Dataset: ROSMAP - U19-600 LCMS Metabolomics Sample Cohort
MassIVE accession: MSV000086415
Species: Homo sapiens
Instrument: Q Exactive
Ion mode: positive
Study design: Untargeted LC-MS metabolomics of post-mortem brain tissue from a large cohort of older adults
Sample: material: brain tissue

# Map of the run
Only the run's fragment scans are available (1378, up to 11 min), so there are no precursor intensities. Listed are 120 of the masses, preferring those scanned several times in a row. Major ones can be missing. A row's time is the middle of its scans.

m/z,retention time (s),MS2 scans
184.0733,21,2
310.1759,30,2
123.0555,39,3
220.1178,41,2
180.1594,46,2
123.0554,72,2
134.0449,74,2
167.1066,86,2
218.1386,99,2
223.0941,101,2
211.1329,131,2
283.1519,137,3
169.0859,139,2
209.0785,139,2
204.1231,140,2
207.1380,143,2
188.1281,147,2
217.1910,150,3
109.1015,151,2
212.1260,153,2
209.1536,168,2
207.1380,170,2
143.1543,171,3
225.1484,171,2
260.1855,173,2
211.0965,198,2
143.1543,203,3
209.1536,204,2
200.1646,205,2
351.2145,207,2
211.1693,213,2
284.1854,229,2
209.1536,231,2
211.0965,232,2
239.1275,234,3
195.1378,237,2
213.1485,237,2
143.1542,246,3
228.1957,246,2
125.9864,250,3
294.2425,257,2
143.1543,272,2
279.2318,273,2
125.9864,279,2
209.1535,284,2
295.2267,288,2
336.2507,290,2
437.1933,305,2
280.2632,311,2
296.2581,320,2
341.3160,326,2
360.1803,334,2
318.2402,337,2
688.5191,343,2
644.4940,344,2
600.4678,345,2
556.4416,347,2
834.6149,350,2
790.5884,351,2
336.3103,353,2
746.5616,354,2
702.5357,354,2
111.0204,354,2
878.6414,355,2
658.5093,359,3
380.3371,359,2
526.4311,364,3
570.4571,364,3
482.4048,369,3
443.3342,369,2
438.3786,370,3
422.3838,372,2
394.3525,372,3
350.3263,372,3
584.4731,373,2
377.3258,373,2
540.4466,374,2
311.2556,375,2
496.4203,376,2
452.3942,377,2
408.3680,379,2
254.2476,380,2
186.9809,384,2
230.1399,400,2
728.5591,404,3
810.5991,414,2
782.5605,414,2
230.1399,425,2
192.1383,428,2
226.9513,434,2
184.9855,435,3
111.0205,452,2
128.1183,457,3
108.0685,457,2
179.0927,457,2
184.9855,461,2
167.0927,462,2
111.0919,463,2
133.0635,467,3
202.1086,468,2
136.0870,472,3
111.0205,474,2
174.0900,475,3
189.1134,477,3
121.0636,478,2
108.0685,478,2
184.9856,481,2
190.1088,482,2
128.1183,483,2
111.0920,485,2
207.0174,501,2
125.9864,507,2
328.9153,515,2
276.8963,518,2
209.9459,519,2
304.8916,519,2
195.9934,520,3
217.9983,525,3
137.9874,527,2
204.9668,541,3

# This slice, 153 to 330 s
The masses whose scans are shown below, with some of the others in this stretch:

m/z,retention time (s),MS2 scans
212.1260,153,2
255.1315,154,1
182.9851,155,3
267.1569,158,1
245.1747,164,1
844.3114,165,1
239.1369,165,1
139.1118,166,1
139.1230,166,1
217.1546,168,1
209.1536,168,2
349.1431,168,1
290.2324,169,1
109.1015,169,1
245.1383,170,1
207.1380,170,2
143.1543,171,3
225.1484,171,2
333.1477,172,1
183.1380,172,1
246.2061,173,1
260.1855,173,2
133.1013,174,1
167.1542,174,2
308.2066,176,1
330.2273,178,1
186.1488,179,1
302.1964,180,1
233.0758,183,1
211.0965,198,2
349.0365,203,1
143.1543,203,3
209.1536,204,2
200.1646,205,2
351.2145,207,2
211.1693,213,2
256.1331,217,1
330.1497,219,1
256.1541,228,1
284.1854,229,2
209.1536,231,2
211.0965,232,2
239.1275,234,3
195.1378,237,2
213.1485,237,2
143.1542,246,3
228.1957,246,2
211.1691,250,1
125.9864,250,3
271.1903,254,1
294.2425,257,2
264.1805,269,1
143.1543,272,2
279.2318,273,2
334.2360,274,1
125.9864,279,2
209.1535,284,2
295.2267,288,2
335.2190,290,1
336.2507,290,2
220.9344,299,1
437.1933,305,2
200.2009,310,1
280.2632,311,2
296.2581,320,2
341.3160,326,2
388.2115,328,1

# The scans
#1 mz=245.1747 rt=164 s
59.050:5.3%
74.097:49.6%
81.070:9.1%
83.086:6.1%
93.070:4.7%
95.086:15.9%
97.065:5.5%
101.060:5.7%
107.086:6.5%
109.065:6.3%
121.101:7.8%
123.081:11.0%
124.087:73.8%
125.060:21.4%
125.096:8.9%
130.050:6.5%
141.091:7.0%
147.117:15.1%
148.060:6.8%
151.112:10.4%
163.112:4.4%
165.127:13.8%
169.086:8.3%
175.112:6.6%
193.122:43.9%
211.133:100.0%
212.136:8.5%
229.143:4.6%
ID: Likely formula C13H24O4 ([M+H]+, ion C13H25O4+). Estimated probability 0.89.
Fragment ions: 59.050 C3H7O+; 81.070 C6H9+; 83.086 C6H11+; 93.070 C7H9+; 95.086 C7H11+; 97.065 C6H9O+; 101.060 C5H9O2+; 107.086 C8H11+; 109.065 C7H9O+; 121.101 C9H13+; 123.081 C8H11O+; 125.060 C7H9O2+; 125.096 C8H13O+; 141.091 C8H13O2+; 147.117 C11H15+; 151.112 C10H15O+; 163.112 C11H15O+; 165.127 C11H17O+; 175.112 C12H15O+; 193.122 C12H17O2+; 211.133 C12H19O3+; 229.143 C12H21O4+ (CH4 lost)

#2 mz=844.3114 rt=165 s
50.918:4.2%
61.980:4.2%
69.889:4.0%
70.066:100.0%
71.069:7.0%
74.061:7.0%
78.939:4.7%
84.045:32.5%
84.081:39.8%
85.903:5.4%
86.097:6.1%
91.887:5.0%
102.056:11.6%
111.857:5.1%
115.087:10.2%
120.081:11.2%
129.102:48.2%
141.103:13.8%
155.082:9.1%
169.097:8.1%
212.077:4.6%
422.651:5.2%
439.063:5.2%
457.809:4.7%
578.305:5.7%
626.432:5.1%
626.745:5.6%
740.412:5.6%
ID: Low-mass fragments fit 169.097 C8H13N2O2+, 155.082 C7H11N2O2+, 141.103 C7H13N2O+, 129.102 C6H13N2O+, 120.081 C8H10N+, 115.087 C5H11N2O+, 102.056 C4H8NO2+, 84.081 C5H10N+, 84.045 C4H6NO+.

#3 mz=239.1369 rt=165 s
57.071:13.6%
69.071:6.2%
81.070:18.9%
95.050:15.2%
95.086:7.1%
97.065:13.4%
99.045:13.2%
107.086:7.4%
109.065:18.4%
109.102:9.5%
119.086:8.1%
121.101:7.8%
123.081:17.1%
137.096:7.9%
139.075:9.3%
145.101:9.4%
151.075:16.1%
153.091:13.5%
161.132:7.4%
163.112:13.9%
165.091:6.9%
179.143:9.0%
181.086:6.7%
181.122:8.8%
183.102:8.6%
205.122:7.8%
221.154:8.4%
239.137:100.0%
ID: Ion formula probably C10H20N2NaO3+. Another ion of the same compound would help confirm this. Estimated probability 0.68.
Fragment ions: 57.071 C4H9+; 69.071 C5H9+; 81.070 C6H9+; 95.050 C6H7O+; 95.086 C7H11+; 97.065 C6H9O+; 99.045 C5H7O2+; 107.086 C8H11+; 109.065 C7H9O+; 109.102 C8H13+; 119.086 C9H11+; 121.101 C9H13+; 123.081 C8H11O+; 137.096 C9H13O+; 139.075 C8H11O2+; 151.075 C9H11O2+; 153.091 C9H13O2+; 165.091 C10H13O2+; 183.102 C10H15O3+; 239.137 C10H20N2NaO3+ (precursor)

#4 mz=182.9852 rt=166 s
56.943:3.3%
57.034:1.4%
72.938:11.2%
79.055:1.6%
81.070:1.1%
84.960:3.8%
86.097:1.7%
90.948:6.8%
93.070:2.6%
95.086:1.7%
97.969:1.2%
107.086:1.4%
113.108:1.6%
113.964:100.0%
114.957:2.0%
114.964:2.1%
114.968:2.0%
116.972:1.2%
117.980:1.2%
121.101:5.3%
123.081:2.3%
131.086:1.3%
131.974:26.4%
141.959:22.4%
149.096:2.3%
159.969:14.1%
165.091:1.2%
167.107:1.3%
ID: Reads as inorganic or metal-containing ion. Estimated probability 0.80.

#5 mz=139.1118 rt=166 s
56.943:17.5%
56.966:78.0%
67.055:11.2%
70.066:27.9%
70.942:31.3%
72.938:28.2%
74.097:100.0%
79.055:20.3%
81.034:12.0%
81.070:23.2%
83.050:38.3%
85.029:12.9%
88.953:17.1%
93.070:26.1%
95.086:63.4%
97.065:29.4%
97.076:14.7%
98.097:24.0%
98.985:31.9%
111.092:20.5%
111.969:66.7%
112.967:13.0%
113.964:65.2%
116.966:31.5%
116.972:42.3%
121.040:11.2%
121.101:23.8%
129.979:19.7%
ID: Neutral losses: H2O to 121.101, C3H6 to 97.065, C2H6O to 93.070, C4H8 to 83.050. Low-mass fragments fit 121.101 C9H13+, 111.092 C6H11N2+, 98.097 C6H12N+, 97.076 C5H9N2+, 97.065 C6H9O+, 95.086 C7H11+, 93.070 C7H9+, 83.050 C5H7O+, 81.070 C6H9+, 79.055 C6H7+.

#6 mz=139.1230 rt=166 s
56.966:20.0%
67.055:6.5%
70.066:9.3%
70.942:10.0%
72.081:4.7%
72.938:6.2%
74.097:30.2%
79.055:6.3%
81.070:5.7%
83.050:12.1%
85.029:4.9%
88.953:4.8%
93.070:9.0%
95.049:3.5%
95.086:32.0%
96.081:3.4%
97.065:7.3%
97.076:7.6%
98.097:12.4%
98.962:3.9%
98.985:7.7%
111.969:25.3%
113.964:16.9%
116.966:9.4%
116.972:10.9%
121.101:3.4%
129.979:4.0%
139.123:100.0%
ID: Ion formula probably C8H15N2+. This spectrum alone may not be enough to confirm it.

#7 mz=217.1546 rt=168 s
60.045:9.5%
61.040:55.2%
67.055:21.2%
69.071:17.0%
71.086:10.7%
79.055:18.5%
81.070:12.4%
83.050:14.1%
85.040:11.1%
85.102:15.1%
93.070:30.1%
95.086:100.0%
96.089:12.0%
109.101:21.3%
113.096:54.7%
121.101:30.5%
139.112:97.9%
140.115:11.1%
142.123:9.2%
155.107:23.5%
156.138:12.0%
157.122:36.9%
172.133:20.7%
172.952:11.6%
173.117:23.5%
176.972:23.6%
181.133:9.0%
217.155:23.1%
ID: Likely formula C10H20N2O3 ([M+H]+, ion C10H21N2O3+). This scan alone may not settle the call. Estimated probability 0.74.
Fragment ions: 60.045 C2H6NO+; 67.055 C5H7+; 69.071 C5H9+; 71.086 C5H11+; 79.055 C6H7+; 81.070 C6H9+; 83.050 C5H7O+; 85.040 C3H5N2O+; 85.102 C6H13+; 93.070 C7H9+; 95.086 C7H11+; 109.101 C8H13+; 113.096 C7H13O+; 121.101 C9H13+; 139.112 C9H15O+ (CH6N2O2 lost); 142.123 C8H16NO+ (C2H5NO2 lost); 155.107 C9H15O2+ (CH6N2O lost); 156.138 C9H18NO+ (CH3NO2 lost); 157.122 C9H17O2+ (CH4N2O lost); 172.133 C9H18NO2+ (CH3NO lost); 173.117 C9H17O3+ (CH4N2 lost); 181.133 C10H17N2O+ (2 H2O lost); 217.155 C10H21N2O3+ (precursor)

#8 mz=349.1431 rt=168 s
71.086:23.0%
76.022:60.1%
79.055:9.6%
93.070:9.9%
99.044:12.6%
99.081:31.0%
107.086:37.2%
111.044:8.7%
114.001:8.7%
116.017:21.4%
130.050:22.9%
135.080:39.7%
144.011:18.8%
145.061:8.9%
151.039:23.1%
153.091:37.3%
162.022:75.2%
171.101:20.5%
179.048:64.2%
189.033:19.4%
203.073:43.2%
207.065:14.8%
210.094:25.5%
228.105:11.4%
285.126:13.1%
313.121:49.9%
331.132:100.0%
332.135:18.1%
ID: Likely formula C14H24N2O6S ([M+H]+, ion C14H25N2O6S+). Estimated probability 0.89. Likely class: Carboxylic acids and derivatives.
Structure candidates for C14H24N2O6S [M+H]+, most likely first: CCCCCC(=O)C(CC(=O)O)SCC(N)C(=O)NCC(=O)O (in silico): 0.10; something else: 0.90
Fragment ions: 71.086 C5H11+; 76.022 C2H6NS+; 79.055 C6H7+; 93.070 C7H9+; 99.044 C5H7O2+; 99.081 C6H11O+; 107.086 C8H11+; 111.044 C6H7O2+; 114.001 C4H4NOS+; 116.017 C4H6NOS+; 130.050 C5H8NO3+; 135.080 C9H11O+; 144.011 C5H6NO2S+; 145.061 C5H9N2O3+; 151.039 C8H7O3+; 153.091 C9H13O2+; 162.022 C5H8NO3S+; 171.101 C9H15O3+; 179.048 C5H11N2O3S+; 189.033 C6H9N2O3S+; 203.073 C9H15O3S+; 207.065 C11H11O4+; 210.094 C11H16NOS+; 228.105 C11H18NO2S+; 285.126 C13H21N2O3S+ (CH2O2 + H2O lost); 313.121 C14H21N2O4S+ (2 H2O lost); 331.132 C14H23N2O5S+ (H2O lost)

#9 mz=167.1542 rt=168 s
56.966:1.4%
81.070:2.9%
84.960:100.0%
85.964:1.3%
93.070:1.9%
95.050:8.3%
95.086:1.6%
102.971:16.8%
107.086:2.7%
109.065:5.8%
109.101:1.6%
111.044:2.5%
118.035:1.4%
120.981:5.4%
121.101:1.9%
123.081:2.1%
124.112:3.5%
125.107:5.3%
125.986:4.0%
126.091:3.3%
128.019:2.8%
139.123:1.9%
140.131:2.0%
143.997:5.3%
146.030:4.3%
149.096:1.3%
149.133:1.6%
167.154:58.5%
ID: Ion formula probably C10H19N2+. This spectrum alone may not be enough to confirm it. Some main peaks are unassigned, so the spectrum may be mixed.

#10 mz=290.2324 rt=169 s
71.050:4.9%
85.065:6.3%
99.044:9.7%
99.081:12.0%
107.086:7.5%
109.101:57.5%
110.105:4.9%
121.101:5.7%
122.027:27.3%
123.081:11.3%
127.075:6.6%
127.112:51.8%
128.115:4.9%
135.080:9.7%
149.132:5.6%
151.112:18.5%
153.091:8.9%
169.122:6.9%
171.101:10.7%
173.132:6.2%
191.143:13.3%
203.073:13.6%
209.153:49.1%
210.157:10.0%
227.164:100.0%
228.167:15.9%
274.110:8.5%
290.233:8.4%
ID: Likely formula C15H28O4 ([M+NH4]+, ion C15H32NO4+). Estimated probability 0.83.
Fragment ions: 71.050 C4H7O+; 85.065 C5H9O+; 99.044 C5H7O2+; 99.081 C6H11O+; 107.086 C8H11+; 109.101 C8H13+; 121.101 C9H13+; 123.081 C8H11O+; 127.075 C7H11O2+; 127.112 C8H15O+; 135.080 C9H11O+; 149.132 C11H17+; 151.112 C10H15O+; 153.091 C9H13O2+; 173.132 C13H17+; 191.143 C13H19O+; 209.153 C13H21O2+; 227.164 C13H23O3+; 290.233 C15H32NO4+ (precursor)

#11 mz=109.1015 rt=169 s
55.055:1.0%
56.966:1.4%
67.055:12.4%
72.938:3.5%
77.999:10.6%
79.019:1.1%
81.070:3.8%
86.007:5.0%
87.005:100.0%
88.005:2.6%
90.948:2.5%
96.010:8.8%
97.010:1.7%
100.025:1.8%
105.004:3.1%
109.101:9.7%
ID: Composition C8H13+; not identified further. This scan alone may not settle the call. Some main peaks are unassigned, so the spectrum may be mixed.

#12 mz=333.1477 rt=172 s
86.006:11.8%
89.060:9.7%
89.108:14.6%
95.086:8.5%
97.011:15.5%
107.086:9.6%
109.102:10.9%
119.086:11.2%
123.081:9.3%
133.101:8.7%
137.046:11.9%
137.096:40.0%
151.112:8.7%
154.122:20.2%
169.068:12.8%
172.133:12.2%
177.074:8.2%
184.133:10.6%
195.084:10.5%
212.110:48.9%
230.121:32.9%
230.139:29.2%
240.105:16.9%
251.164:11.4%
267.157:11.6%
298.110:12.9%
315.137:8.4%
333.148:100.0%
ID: Likely formula C14H24N2O5S ([M+H]+, ion C14H25N2O5S+). Estimated probability 0.86.
Structure candidates for C14H24N2O5S [M+H]+, most likely first: O=C(O)CCCCCCCC1NC(C(=O)NCC(=O)O)CS1 (in silico): 0.17; something else: 0.83
Fragment ions: 86.006 C3H4NS+; 89.060 C4H9O2+; 89.108 C4H13N2+; 95.086 C7H11+; 97.011 C5H5S+; 107.086 C8H11+; 109.102 C8H13+; 119.086 C9H11+; 123.081 C8H11O+; 133.101 C10H13+; 137.096 C9H13O+; 151.112 C10H15O+; 154.122 C9H16NO+; 169.068 C9H13OS+; 172.133 C9H18NO2+; 177.074 C11H13S+; 184.133 C10H18NO2+; 195.084 C11H15OS+; 212.110 C11H18NOS+; 230.121 C11H20NO2S+; 230.139 C11H20NO4+; 240.105 C12H18NO2S+ (C2H7NO3 lost); 298.110 C14H20NO4S+ (H2O + NH3 lost); 333.148 C14H25N2O5S+ (precursor)

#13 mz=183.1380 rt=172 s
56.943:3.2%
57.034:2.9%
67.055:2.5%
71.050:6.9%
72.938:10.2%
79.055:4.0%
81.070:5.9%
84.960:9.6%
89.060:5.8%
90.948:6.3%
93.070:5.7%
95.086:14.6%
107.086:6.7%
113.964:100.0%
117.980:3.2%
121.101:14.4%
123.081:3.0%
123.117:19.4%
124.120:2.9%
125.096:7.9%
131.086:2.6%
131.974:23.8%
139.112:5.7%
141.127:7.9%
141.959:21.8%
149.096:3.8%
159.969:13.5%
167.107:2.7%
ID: Likely formula C11H18O2 ([M+H]+, ion C11H19O2+). Some main peaks are unassigned, so the spectrum may be mixed.

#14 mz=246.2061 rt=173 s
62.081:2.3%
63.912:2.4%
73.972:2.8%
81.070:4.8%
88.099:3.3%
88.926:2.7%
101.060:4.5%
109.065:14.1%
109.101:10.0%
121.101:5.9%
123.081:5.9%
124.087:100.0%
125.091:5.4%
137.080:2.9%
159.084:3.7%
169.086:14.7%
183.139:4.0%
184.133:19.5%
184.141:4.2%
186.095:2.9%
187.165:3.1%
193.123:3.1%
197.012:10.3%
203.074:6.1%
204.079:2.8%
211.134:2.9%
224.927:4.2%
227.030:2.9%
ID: Ion formula probably C13H28NO3+. This scan alone may not settle the call.

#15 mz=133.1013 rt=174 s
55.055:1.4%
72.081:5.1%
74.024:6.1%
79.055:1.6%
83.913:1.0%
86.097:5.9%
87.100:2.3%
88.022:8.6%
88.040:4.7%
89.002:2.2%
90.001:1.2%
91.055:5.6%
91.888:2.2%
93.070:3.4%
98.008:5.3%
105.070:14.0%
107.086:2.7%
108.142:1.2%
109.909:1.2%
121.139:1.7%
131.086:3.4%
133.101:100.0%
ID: Neutral losses: C2H4 to 105.070, C3H6 to 91.055. Low-mass fragments fit 131.086 C10H11+, 107.086 C8H11+, 105.070 C8H9+, 93.070 C7H9+, 91.055 C7H7+, 79.055 C6H7+.

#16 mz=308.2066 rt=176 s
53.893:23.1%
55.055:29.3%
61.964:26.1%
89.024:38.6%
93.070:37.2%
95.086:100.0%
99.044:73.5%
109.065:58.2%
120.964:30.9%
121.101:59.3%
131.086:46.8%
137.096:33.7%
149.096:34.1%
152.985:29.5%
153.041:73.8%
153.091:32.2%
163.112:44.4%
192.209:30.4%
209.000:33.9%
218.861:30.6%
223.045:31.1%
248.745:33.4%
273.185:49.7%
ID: Ion formula probably C14H30NO6+. Estimated probability 0.64.
Fragment ions: 55.055 C4H7+; 89.024 C3H5O3+; 93.070 C7H9+; 95.086 C7H11+; 99.044 C5H7O2+; 109.065 C7H9O+; 121.101 C9H13+; 131.086 C10H11+; 137.096 C9H13O+; 149.096 C10H13O+; 153.041 C4H9O6+; 153.091 C9H13O2+; 163.112 C11H15O+

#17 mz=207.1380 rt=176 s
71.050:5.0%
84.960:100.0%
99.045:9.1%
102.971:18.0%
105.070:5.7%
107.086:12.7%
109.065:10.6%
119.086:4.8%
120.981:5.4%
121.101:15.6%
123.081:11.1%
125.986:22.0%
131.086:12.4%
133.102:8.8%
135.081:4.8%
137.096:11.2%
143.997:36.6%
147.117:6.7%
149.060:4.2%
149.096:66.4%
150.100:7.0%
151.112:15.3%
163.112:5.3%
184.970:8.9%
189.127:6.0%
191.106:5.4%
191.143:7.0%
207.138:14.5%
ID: Composition C13H19O2+; not identified further. Some main peaks are unassigned, so the spectrum may be mixed.

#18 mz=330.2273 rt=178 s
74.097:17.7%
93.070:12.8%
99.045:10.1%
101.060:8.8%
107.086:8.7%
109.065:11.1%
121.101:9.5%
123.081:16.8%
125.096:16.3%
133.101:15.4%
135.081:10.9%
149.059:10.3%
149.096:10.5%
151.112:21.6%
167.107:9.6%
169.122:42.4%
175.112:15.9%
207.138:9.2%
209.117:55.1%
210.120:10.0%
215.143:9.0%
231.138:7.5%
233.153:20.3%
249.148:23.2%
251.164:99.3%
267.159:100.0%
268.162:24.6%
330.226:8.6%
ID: Likely formula C17H28O5 ([M+NH4]+, ion C17H32NO5+). Estimated probability 0.84.
Structure candidates for C17H28O5 [M+NH4]+, most likely first: Arteether, CCOC1OC2OC3(C)CCC4C(C)CCC(C1C)C24OO3: 0.22; something else: 0.78
Fragment ions: 93.070 C7H9+; 99.045 C5H7O2+; 101.060 C5H9O2+; 107.086 C8H11+; 109.065 C7H9O+; 121.101 C9H13+; 123.081 C8H11O+; 125.096 C8H13O+; 133.101 C10H13+; 135.081 C9H11O+; 149.059 C9H9O2+; 149.096 C10H13O+; 151.112 C10H15O+; 167.107 C10H15O2+; 169.122 C10H17O2+; 175.112 C12H15O+; 215.143 C15H19O+; 231.138 C15H19O2+; 233.153 C15H21O2+; 249.148 C15H21O3+; 251.164 C15H23O3+; 267.159 C15H23O4+; 330.226 C17H32NO5+ (precursor)

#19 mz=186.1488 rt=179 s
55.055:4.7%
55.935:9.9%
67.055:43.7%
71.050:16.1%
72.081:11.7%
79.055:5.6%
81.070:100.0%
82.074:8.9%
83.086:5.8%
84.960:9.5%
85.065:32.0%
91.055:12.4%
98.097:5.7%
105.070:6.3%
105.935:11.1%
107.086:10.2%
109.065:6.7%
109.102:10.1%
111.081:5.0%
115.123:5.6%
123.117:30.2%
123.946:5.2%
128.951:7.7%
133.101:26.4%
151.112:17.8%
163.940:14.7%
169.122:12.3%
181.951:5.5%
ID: Likely formula C10H16O2 ([M+NH4]+, ion C10H20NO2+). Estimated probability 0.80.
Fragment ions: 55.055 C4H7+; 67.055 C5H7+; 71.050 C4H7O+; 79.055 C6H7+; 81.070 C6H9+; 83.086 C6H11+; 85.065 C5H9O+; 91.055 C7H7+; 105.070 C8H9+; 107.086 C8H11+; 109.065 C7H9O+; 109.102 C8H13+ (C2H7NO2 lost); 111.081 C7H11O+ (C3H9NO lost); 123.117 C9H15+ (CH5NO2 lost); 133.101 C10H13+ (2 H2O + NH3 lost); 151.112 C10H15O+ (H2O + NH3 lost); 169.122 C10H17O2+ (NH3 lost)

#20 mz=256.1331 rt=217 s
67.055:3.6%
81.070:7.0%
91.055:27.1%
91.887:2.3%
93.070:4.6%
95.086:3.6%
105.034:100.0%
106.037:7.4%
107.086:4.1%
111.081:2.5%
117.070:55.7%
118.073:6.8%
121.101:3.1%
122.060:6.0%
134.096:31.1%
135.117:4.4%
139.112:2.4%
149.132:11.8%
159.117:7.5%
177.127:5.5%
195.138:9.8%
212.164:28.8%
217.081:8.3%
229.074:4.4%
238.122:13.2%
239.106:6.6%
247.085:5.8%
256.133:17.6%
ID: C16H17NO2, [M+H]+: N-Benzoyl-L-phenylalaninol or an isomer (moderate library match). O=C(NC(CO)Cc1ccccc1)c1ccccc1.
Fragment ions: 91.055 C7H7+; 105.034 C7H5O+; 117.070 C9H9+; 122.060 C7H8NO+; 134.096 C9H12N+; 238.122 C16H16NO+ (H2O lost); 239.106 C16H15O2+ (NH3 lost); 256.133 C16H18NO2+ (precursor)

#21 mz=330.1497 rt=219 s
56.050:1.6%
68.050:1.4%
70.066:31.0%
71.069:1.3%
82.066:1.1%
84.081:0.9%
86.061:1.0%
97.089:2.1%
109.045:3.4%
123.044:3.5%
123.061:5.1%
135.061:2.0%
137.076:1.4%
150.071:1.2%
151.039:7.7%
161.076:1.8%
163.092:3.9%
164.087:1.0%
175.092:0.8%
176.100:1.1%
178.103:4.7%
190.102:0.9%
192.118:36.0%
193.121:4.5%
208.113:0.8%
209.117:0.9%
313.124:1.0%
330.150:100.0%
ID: Paroxetine, C19H20FNO3, [M+H]+, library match (level 2). SMILES Fc1ccc(C2CCNCC2COc2ccc3c(c2)OCO3)cc1.
Fragment ions: 56.050 C3H6N+; 68.050 C4H6N+; 70.066 C4H8N+; 82.066 C5H8N+; 84.081 C5H10N+ tetrahydropyridinium (piperidine type); 86.061 C4H8NO+; 109.045 C7H6F+ fluorobenzyl; 123.044 C7H7O2+ from *c1ccc2c(c1)OCO2; 123.061 C8H8F+; 135.061 C9H8F+; 137.076 C9H10F+; 150.071 C9H9FN+; 151.039 C8H7O3+ from *COc1ccc2c(c1)OCO2; 161.076 C11H10F+; 163.092 C11H12F+; 164.087 C10H11FN+; 175.092 C12H12F+; 178.103 C11H13FN+ from *C1CNCCC1c1ccc(F)cc1; 190.102 C12H13FN+; 192.118 C12H15FN+ from *CC1CNCCC1c1ccc(F)cc1; 330.150 C19H21FNO3+ (precursor)

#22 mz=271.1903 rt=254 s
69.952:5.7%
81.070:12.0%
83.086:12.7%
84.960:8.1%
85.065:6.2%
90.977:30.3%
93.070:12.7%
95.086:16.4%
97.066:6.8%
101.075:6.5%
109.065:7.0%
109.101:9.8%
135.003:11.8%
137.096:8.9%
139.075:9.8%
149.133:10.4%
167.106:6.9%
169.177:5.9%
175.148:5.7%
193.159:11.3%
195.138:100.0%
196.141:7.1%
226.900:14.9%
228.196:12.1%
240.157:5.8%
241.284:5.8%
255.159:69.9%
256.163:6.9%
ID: Composition C15H27O4+; not identified further. Estimated probability 0.99.
Fragment ions: 81.070 C6H9+; 83.086 C6H11+; 85.065 C5H9O+; 93.070 C7H9+; 95.086 C7H11+; 97.066 C6H9O+; 109.065 C7H9O+; 109.101 C8H13+; 137.096 C9H13O+; 139.075 C8H11O2+; 149.133 C11H17+; 167.106 C10H15O2+; 175.148 C13H19+; 193.159 C13H21O+ (C2H6O3 lost); 195.138 C12H19O2+ (C3H8O2 lost); 255.159 C14H23O4+ (CH4 lost)

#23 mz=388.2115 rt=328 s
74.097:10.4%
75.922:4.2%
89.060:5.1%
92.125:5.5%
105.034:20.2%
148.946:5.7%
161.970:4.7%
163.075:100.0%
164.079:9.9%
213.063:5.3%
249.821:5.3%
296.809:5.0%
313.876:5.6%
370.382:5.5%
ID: Composition C22H30NO5+; not identified further. Estimated probability 0.90.
Fragment ions: 74.097 C4H12N+; 105.034 C7H5O+; 163.075 C10H11O2+

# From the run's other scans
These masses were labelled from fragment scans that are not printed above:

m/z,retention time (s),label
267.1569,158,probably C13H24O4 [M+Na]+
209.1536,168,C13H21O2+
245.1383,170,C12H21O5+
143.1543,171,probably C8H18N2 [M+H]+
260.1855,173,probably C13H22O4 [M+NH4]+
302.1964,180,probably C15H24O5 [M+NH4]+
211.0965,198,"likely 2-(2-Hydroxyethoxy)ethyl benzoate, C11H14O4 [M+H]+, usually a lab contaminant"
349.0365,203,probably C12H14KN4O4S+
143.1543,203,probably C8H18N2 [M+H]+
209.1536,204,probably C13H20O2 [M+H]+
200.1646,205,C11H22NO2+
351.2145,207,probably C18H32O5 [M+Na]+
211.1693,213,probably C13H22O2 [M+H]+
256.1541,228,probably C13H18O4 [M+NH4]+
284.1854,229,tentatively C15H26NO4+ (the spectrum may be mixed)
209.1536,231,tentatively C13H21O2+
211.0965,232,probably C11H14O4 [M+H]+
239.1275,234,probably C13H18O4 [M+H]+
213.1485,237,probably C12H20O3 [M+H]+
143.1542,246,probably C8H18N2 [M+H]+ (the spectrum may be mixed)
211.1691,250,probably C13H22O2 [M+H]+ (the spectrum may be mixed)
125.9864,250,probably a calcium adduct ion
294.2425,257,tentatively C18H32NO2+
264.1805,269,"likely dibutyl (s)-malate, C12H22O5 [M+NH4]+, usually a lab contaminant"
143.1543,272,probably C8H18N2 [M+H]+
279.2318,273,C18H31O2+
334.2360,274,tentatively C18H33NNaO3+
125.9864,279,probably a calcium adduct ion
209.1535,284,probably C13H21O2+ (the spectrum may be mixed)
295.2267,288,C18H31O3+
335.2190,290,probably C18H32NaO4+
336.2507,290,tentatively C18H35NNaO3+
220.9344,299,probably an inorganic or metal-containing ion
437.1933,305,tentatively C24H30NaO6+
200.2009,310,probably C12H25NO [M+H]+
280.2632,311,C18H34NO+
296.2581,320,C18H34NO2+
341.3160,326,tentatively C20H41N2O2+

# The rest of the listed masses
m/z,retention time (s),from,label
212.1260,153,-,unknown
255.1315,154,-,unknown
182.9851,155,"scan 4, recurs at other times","probably an inorganic or metal-containing ion (perhaps background, or a peak's tail)"
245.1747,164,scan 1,probably C13H24O4 [M+H]+
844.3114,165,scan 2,unknown
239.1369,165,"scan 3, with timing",probably [M+Na]+ of the molecule that gives 217.1546 (C10H20N2O3)
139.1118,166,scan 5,unknown
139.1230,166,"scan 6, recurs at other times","tentatively C8H15N2+ (perhaps background, or a peak's tail)"
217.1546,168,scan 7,probably C10H20N2O3 [M+H]+
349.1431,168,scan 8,probably C14H24N2O6S [M+H]+
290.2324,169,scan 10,probably C15H28O4 [M+NH4]+
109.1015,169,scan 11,probably C8H13+ (the spectrum may be mixed)
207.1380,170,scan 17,probably C13H19O2+ (the spectrum may be mixed)
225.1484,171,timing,probably [M+H-H2O]+ of the molecule that gives 260.1855 (C13H22O4)
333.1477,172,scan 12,probably C14H24N2O5S [M+H]+
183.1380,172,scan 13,probably C11H18O2 [M+H]+ (the spectrum may be mixed)
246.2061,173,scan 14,tentatively C13H28NO3+
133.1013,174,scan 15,unknown
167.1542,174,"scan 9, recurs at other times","tentatively C10H19N2+ (the spectrum may be mixed) (perhaps background, or a peak's tail)"
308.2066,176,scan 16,tentatively C14H30NO6+
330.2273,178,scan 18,probably C17H28O5 [M+NH4]+
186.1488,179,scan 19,probably C10H16O2 [M+NH4]+
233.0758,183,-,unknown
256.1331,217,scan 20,"tentatively N-Benzoyl-L-phenylalaninol or an isomer, C16H17NO2 [M+H]+"
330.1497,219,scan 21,"putatively Paroxetine, C19H20FNO3 [M+H]+"
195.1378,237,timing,probably [M+H-H2O]+ of the molecule that gives 213.1485 (C12H20O3)
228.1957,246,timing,probably [M+NH4]+ of the molecule that gives 211.1691 (C13H22O2)
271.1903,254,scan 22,C15H27O4+
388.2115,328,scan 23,C22H30NO5+

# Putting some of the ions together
- At 168 s, 2 masses probably come from one molecule, C10H20N2O3: 217.1546 [M+H]+ and 239.1369 [M+Na]+.
- At 173 s, 2 masses probably come from one molecule, C13H22O4: 260.1855 [M+NH4]+ and 225.1484 [M+H-H2O]+.
- At 237 s, 2 masses probably come from one molecule, C12H20O3: 213.1485 [M+H]+ and 195.1378 [M+H-H2O]+.
- At 250 s, 2 masses probably come from one molecule, C13H22O2: 211.1691 [M+H]+ and 228.1957 [M+NH4]+.